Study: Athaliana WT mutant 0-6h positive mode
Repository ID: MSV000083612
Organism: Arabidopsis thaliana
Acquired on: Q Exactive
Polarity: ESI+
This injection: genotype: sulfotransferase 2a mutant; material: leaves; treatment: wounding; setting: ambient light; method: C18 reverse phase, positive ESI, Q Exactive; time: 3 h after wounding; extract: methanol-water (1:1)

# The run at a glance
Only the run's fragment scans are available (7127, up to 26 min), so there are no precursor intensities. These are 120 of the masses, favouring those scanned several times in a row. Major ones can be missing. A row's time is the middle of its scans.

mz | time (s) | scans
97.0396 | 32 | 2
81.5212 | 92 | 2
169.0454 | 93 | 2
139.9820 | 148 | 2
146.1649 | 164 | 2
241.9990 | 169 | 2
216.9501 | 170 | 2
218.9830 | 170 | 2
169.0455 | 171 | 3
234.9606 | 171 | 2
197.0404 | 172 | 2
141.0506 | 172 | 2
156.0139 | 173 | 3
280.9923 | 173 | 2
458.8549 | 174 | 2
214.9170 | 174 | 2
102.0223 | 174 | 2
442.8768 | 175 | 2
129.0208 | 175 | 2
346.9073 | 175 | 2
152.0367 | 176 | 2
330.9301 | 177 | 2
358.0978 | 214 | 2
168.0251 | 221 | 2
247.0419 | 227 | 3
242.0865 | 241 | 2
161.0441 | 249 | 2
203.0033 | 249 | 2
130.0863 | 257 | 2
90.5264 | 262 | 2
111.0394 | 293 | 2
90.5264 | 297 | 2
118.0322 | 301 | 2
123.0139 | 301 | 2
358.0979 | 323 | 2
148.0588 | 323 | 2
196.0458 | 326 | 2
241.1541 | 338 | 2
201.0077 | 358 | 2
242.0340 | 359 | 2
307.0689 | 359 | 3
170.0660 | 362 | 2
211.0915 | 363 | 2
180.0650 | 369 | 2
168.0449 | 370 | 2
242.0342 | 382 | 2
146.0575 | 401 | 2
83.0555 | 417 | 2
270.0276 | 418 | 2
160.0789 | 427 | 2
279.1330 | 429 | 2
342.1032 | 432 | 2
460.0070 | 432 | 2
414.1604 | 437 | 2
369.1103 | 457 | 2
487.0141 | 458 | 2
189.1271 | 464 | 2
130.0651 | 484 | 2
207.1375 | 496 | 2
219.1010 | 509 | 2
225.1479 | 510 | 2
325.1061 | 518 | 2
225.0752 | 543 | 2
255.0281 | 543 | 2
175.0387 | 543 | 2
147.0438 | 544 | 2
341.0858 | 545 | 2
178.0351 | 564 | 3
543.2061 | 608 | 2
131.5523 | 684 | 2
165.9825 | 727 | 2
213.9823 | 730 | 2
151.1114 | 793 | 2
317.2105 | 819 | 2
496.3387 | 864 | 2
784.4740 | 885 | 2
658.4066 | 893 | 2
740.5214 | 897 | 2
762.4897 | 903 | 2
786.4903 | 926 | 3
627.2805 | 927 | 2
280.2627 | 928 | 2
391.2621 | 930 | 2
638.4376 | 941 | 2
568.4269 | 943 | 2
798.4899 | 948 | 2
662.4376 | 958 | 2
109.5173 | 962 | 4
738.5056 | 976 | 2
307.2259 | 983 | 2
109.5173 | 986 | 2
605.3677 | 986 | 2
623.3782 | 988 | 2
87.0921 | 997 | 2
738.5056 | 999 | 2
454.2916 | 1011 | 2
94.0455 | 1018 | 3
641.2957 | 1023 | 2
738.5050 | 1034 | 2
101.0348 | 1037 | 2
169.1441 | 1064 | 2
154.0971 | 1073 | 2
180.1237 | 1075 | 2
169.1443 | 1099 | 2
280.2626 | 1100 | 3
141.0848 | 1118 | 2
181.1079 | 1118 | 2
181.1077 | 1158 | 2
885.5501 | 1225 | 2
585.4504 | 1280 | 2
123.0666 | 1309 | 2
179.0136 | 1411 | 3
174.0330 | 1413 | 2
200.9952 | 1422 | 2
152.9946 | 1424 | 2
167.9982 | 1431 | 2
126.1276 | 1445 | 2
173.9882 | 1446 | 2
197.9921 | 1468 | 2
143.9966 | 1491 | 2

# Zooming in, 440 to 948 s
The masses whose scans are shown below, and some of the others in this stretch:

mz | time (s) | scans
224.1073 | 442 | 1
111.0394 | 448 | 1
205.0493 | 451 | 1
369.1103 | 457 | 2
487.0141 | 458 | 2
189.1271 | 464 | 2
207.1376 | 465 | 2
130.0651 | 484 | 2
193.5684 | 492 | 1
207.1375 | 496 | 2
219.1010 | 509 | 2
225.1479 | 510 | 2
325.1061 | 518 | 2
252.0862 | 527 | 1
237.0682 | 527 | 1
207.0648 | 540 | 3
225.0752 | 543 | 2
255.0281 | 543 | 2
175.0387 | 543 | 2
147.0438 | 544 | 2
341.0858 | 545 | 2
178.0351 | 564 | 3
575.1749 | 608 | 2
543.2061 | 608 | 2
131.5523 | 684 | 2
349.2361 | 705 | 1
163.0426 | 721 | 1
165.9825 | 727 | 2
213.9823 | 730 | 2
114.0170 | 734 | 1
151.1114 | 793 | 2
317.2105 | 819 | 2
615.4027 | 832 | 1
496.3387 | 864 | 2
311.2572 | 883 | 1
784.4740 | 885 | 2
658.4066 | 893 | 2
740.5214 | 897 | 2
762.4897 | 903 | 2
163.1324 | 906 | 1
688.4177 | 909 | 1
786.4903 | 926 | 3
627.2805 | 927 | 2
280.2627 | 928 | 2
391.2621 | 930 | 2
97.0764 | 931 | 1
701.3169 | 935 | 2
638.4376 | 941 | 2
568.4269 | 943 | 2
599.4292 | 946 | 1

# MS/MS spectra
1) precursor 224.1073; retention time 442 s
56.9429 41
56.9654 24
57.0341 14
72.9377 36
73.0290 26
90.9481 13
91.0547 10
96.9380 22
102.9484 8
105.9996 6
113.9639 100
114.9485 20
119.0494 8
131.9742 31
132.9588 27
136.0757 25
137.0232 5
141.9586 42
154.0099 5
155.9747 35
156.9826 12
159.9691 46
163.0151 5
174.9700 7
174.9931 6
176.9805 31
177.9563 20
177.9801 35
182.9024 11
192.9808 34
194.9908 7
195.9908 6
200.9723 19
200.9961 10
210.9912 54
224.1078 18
Ion formula C10H19NNaOS+; adduct and structure open. This ion alone may not settle the call. Some main peaks are unassigned, so the spectrum may be mixed.

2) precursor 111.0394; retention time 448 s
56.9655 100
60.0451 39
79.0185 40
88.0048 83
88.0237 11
Low-mass fragments fit 60.0451 C2H6NO+.

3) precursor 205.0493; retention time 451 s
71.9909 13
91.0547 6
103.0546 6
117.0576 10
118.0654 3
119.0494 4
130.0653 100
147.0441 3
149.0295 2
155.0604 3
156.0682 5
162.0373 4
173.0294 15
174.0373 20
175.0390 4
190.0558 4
Best ion formula, uncertain: C11H9O4+. The call may need more than this one scan. Some main peaks are unassigned, so the spectrum may be mixed.

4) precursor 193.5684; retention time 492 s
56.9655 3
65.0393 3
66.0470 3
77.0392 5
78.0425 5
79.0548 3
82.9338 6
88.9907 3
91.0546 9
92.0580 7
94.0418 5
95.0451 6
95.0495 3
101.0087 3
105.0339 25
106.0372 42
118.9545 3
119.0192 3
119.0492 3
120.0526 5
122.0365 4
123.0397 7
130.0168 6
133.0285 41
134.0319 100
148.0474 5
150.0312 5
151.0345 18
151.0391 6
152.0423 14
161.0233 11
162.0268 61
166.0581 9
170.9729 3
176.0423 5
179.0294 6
Unknown.

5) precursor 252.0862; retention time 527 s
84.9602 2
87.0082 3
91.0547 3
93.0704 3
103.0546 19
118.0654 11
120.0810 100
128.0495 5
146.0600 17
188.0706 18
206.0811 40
Likely formula C12H13NO5 ([M+H]+, ion C12H14NO5+).
Candidates for C12H13NO5 [M+H]+, with the chance of each:
  0.32 n-carboxyacetyl-d-phenylalanine, O=C(O)CC(=O)NC(Cc1ccccc1)C(=O)O
  0.68 none of these
Peaks:
  206.0811 C11H12NO3+
  188.0706 C11H10NO2+
  146.0600 C9H8NO+
  128.0495 C9H6N+
  120.0810 C8H10N+
  118.0654 C8H8N+
  103.0546 C8H7+

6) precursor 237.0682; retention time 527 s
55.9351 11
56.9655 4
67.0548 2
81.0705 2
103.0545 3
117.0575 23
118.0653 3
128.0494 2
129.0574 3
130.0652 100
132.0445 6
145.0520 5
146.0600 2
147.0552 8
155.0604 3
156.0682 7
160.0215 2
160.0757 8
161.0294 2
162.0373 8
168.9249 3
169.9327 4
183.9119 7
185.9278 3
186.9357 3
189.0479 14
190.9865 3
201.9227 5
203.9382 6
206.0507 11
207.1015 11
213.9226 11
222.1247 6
Likely formula C11H12N2O2S ([M+H]+, ion C11H13N2O2S+). Likely class: Indoles and derivatives.
Candidates for C11H12N2O2S [M+H]+, with the chance of each:
  0.19 COn1cc(CC(S)=NO)c2ccccc21 (in silico)
  0.81 none of these
Peaks:
  206.0507 C10H10N2OS+•
  189.0479 C10H9N2S+
  162.0373 C9H8NS+
  160.0757 C10H10NO+
  147.0552 C8H7N2O+
  132.0445 C8H6NO+
  130.0652 C9H8N+
  117.0575 C8H7N+•

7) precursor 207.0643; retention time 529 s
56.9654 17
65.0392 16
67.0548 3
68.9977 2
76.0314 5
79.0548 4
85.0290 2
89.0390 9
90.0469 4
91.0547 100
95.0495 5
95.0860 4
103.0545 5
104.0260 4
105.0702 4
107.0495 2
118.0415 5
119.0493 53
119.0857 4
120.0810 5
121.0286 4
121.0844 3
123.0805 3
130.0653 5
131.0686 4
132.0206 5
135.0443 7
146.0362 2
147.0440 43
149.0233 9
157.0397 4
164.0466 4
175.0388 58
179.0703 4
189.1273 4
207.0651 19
Ion formula C11H11O4+; adduct and structure open. Likely class: Cinnamic acids and derivatives.
Peaks:
  207.0651 C11H11O4+ (precursor)
  175.0388 C10H7O3+
  149.0233 C8H5O3+
  147.0440 C9H7O2+
  135.0443 C8H7O2+
  119.0493 C8H7O+
  103.0545 C8H7+
  95.0495 C6H7O+
  91.0547 C7H7+
  89.0390 C7H5+
  79.0548 C6H7+
  65.0392 C5H5+

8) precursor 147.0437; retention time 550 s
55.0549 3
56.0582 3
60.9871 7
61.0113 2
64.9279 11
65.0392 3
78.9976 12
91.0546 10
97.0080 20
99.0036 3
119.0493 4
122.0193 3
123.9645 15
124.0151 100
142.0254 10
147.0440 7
Ion formula C9H7O2+; adduct and structure open. Some main peaks are unassigned, so the spectrum may be mixed.

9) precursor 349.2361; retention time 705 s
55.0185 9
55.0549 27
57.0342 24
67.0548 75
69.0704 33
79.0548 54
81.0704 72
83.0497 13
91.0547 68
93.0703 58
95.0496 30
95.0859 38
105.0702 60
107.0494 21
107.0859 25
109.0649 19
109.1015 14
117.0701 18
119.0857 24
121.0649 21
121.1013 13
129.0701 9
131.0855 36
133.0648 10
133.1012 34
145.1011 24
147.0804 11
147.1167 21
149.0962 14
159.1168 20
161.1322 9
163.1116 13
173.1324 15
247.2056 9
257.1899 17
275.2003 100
Ion formula C21H33O4+; adduct and structure open.
Candidates for C21H34O5 [M+H-H2O]+, with the chance of each:
  0.21 CCC=CCC1C(=O)C=CC1CCCCCCCC(=O)OCC(O)CO
  0.79 none of these
Peaks:
  257.1899 C18H25O+
  247.2056 C17H27O+
  173.1324 C13H17+
  163.1116 C11H15O+
  161.1322 C12H17+
  159.1168 C12H15+
  149.0962 C10H13O+
  147.1167 C11H15+
  147.0804 C10H11O+
  145.1011 C11H13+
  133.1012 C10H13+
  133.0648 C9H9O+
  131.0855 C10H11+
  129.0701 C10H9+
  121.1013 C9H13+
  121.0649 C8H9O+
  119.0857 C9H11+
  117.0701 C9H9+
  109.1015 C8H13+
  109.0649 C7H9O+
  107.0859 C8H11+
  107.0494 C7H7O+
  105.0702 C8H9+
  95.0859 C7H11+
  95.0496 C6H7O+
  93.0703 C7H9+
  91.0547 C7H7+
  83.0497 C5H7O+
  81.0704 C6H9+
  79.0548 C6H7+
  69.0704 C5H9+
  67.0548 C5H7+
  57.0342 C3H5O+
  55.0549 C4H7+
  55.0185 C3H3O+

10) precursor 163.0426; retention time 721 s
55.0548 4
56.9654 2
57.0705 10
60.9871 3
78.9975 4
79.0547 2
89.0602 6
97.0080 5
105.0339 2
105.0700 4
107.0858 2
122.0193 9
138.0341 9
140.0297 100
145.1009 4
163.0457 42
Low-mass fragments fit 89.0602 C4H9O2+, 57.0705 C4H9+.

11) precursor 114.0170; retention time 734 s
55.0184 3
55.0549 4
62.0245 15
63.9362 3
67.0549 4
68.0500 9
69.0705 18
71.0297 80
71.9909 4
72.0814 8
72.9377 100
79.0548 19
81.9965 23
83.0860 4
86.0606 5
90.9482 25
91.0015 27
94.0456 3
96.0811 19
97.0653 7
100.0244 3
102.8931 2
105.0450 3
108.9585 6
Unknown.

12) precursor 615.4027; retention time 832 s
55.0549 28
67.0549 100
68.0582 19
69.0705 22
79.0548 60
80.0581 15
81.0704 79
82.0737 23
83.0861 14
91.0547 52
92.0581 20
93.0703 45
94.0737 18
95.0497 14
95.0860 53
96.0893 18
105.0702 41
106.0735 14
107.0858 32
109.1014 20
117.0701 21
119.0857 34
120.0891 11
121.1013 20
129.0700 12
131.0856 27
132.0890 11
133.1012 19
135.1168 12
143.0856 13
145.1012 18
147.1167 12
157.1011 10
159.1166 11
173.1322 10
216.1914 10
Candidate ion formulas, none certain: C40H55O5+, score 0.68; C32H59N2O7S+, score 0.20. If right, neutral C40H54O5, [M+H]+. If C40H55O5+: fragments: 173.1322 C13H17+, 159.1166 C12H15+, 157.1011 C12H13+, 147.1167 C11H15+, 145.1012 C11H13+, 143.0856 C11H11+, 135.1168 C10H15+, 133.1012 C10H13+, 131.0856 C10H11+, 129.0700 C10H9+, 121.1013 C9H13+, 119.0857 C9H11+, 117.0701 C9H9+, 109.1014 C8H13+, 107.0858 C8H11+, 105.0702 C8H9+, 95.0860 C7H11+, 95.0497 C6H7O+, 93.0703 C7H9+, 91.0547 C7H7+, 83.0861 C6H11+, 81.0704 C6H9+, 79.0548 C6H7+, 69.0705 C5H9+, 67.0549 C5H7+, 55.0549 C4H7+.

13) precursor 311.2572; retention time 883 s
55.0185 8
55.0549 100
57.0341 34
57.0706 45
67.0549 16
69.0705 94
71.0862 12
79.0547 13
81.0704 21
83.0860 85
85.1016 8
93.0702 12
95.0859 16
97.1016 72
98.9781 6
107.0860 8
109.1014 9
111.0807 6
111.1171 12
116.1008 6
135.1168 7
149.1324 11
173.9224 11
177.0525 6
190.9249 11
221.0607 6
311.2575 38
Ion formula C19H35O3+; adduct and structure open. Likely class: Glycerolipids.
Peaks:
  311.2575 C19H35O3+ (precursor)
  149.1324 C11H17+
  135.1168 C10H15+
  111.1171 C8H15+
  111.0807 C7H11O+
  109.1014 C8H13+
  107.0860 C8H11+
  97.1016 C7H13+
  95.0859 C7H11+
  93.0702 C7H9+
  85.1016 C6H13+
  83.0860 C6H11+
  81.0704 C6H9+
  79.0547 C6H7+
  71.0862 C5H11+
  69.0705 C5H9+
  67.0549 C5H7+
  57.0706 C4H9+
  57.0341 C3H5O+
  55.0549 C4H7+
  55.0185 C3H3O+

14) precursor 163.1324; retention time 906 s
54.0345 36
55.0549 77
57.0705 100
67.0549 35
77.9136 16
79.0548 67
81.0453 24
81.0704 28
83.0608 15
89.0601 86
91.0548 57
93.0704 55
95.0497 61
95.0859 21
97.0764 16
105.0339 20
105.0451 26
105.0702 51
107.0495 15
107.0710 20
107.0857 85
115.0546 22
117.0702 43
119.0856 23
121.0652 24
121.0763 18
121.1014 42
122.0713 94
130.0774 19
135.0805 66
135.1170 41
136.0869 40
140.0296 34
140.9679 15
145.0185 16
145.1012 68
Likely formula C8H18O3 ([M+H]+, ion C8H19O3+).

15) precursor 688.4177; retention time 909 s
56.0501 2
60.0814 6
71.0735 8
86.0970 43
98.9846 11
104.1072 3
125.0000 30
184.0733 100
Likely formula C35H62NO10P ([M+H]+, ion C35H63NO10P+).
Peaks:
  184.0733 C5H15NO4P+
  125.0000 C2H6O4P+
  98.9846 H4O4P+
  86.0970 C5H12N+
  60.0814 C3H10N+

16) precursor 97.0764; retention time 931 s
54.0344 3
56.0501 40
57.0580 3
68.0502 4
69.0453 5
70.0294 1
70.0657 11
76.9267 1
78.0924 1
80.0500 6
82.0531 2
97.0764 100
Precursor loses NH3 to 80.0500, HCN to 70.0657, C2H4 to 69.0453. Low-mass fragments fit 80.0500 C5H6N+, 70.0657 C4H8N+, 69.0453 C3H5N2+, 68.0502 C4H6N+, 56.0501 C3H6N+, 54.0344 C3H4N+. Often a marker: 70.0657 (proline immonium); isomers are possible.

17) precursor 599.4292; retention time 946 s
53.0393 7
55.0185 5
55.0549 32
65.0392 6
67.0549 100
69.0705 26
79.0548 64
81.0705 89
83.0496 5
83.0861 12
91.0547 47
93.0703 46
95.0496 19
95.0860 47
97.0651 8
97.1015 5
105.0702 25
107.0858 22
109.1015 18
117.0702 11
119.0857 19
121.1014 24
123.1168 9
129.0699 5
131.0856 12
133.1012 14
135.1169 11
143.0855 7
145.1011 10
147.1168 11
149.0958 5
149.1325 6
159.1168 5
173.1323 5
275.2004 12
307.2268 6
Level 4: C37H59O6+.
Peaks:
  307.2268 C19H31O3+
  275.2004 C18H27O2+
  173.1323 C13H17+
  159.1168 C12H15+
  149.1325 C11H17+
  149.0958 C10H13O+
  147.1168 C11H15+
  145.1011 C11H13+
  143.0855 C11H11+
  135.1169 C10H15+
  133.1012 C10H13+
  131.0856 C10H11+
  129.0699 C10H9+
  123.1168 C9H15+
  121.1014 C9H13+
  119.0857 C9H11+
  117.0702 C9H9+
  109.1015 C8H13+
  107.0858 C8H11+
  105.0702 C8H9+
  97.1015 C7H13+
  97.0651 C6H9O+
  95.0860 C7H11+
  95.0496 C6H7O+
  93.0703 C7H9+
  91.0547 C7H7+
  83.0861 C6H11+
  83.0496 C5H7O+
  81.0705 C6H9+
  79.0548 C6H7+
  69.0705 C5H9+
  67.0549 C5H7+
  65.0392 C5H5+
  55.0549 C4H7+
  55.0185 C3H3O+
  53.0393 C4H5+

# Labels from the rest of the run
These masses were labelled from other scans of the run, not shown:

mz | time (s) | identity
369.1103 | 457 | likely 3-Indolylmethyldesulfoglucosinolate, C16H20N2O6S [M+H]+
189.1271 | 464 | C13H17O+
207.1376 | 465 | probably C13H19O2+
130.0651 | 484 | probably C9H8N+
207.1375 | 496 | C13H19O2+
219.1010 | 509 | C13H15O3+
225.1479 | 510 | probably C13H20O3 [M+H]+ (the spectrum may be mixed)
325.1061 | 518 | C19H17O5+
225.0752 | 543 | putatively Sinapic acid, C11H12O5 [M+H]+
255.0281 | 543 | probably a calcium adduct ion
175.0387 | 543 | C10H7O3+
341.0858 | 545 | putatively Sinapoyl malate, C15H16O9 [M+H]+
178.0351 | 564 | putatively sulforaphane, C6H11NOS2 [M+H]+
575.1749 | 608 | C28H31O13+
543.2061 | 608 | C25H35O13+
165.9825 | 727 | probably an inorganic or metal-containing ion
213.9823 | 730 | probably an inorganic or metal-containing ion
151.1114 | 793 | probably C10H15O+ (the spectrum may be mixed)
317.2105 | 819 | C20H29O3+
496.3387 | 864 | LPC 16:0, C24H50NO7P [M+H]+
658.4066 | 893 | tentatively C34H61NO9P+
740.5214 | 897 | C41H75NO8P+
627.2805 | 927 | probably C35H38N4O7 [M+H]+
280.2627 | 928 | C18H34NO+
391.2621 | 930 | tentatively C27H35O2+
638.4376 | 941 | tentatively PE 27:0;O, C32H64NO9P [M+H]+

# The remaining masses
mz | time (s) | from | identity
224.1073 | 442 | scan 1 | probably C10H19NNaOS+ (the spectrum may be mixed)
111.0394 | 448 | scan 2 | unassigned
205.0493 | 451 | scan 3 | tentatively C11H9O4+ (the spectrum may be mixed)
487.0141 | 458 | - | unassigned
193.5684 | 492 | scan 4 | unassigned
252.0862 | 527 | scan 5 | probably C12H13NO5 [M+H]+
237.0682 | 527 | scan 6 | probably C11H12N2O2S [M+H]+
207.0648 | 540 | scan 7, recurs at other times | C11H11O4+ (perhaps background, or a peak's tail)
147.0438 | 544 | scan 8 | probably C9H7O2+ (the spectrum may be mixed)
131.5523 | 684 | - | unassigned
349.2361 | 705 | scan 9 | C21H33O4+
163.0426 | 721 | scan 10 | unassigned
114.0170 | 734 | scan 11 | unassigned
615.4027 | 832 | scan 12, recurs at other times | unassigned (perhaps background, or a peak's tail)
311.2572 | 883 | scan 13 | C19H35O3+
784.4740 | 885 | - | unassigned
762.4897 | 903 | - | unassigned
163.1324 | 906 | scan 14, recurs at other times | probably C8H18O3 [M+H]+ (perhaps background, or a peak's tail)
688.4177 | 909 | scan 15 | probably C35H62NO10P [M+H]+
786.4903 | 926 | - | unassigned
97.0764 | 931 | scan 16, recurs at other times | unassigned (perhaps background, or a peak's tail)
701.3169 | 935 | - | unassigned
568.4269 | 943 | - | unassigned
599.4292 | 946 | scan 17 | C37H59O6+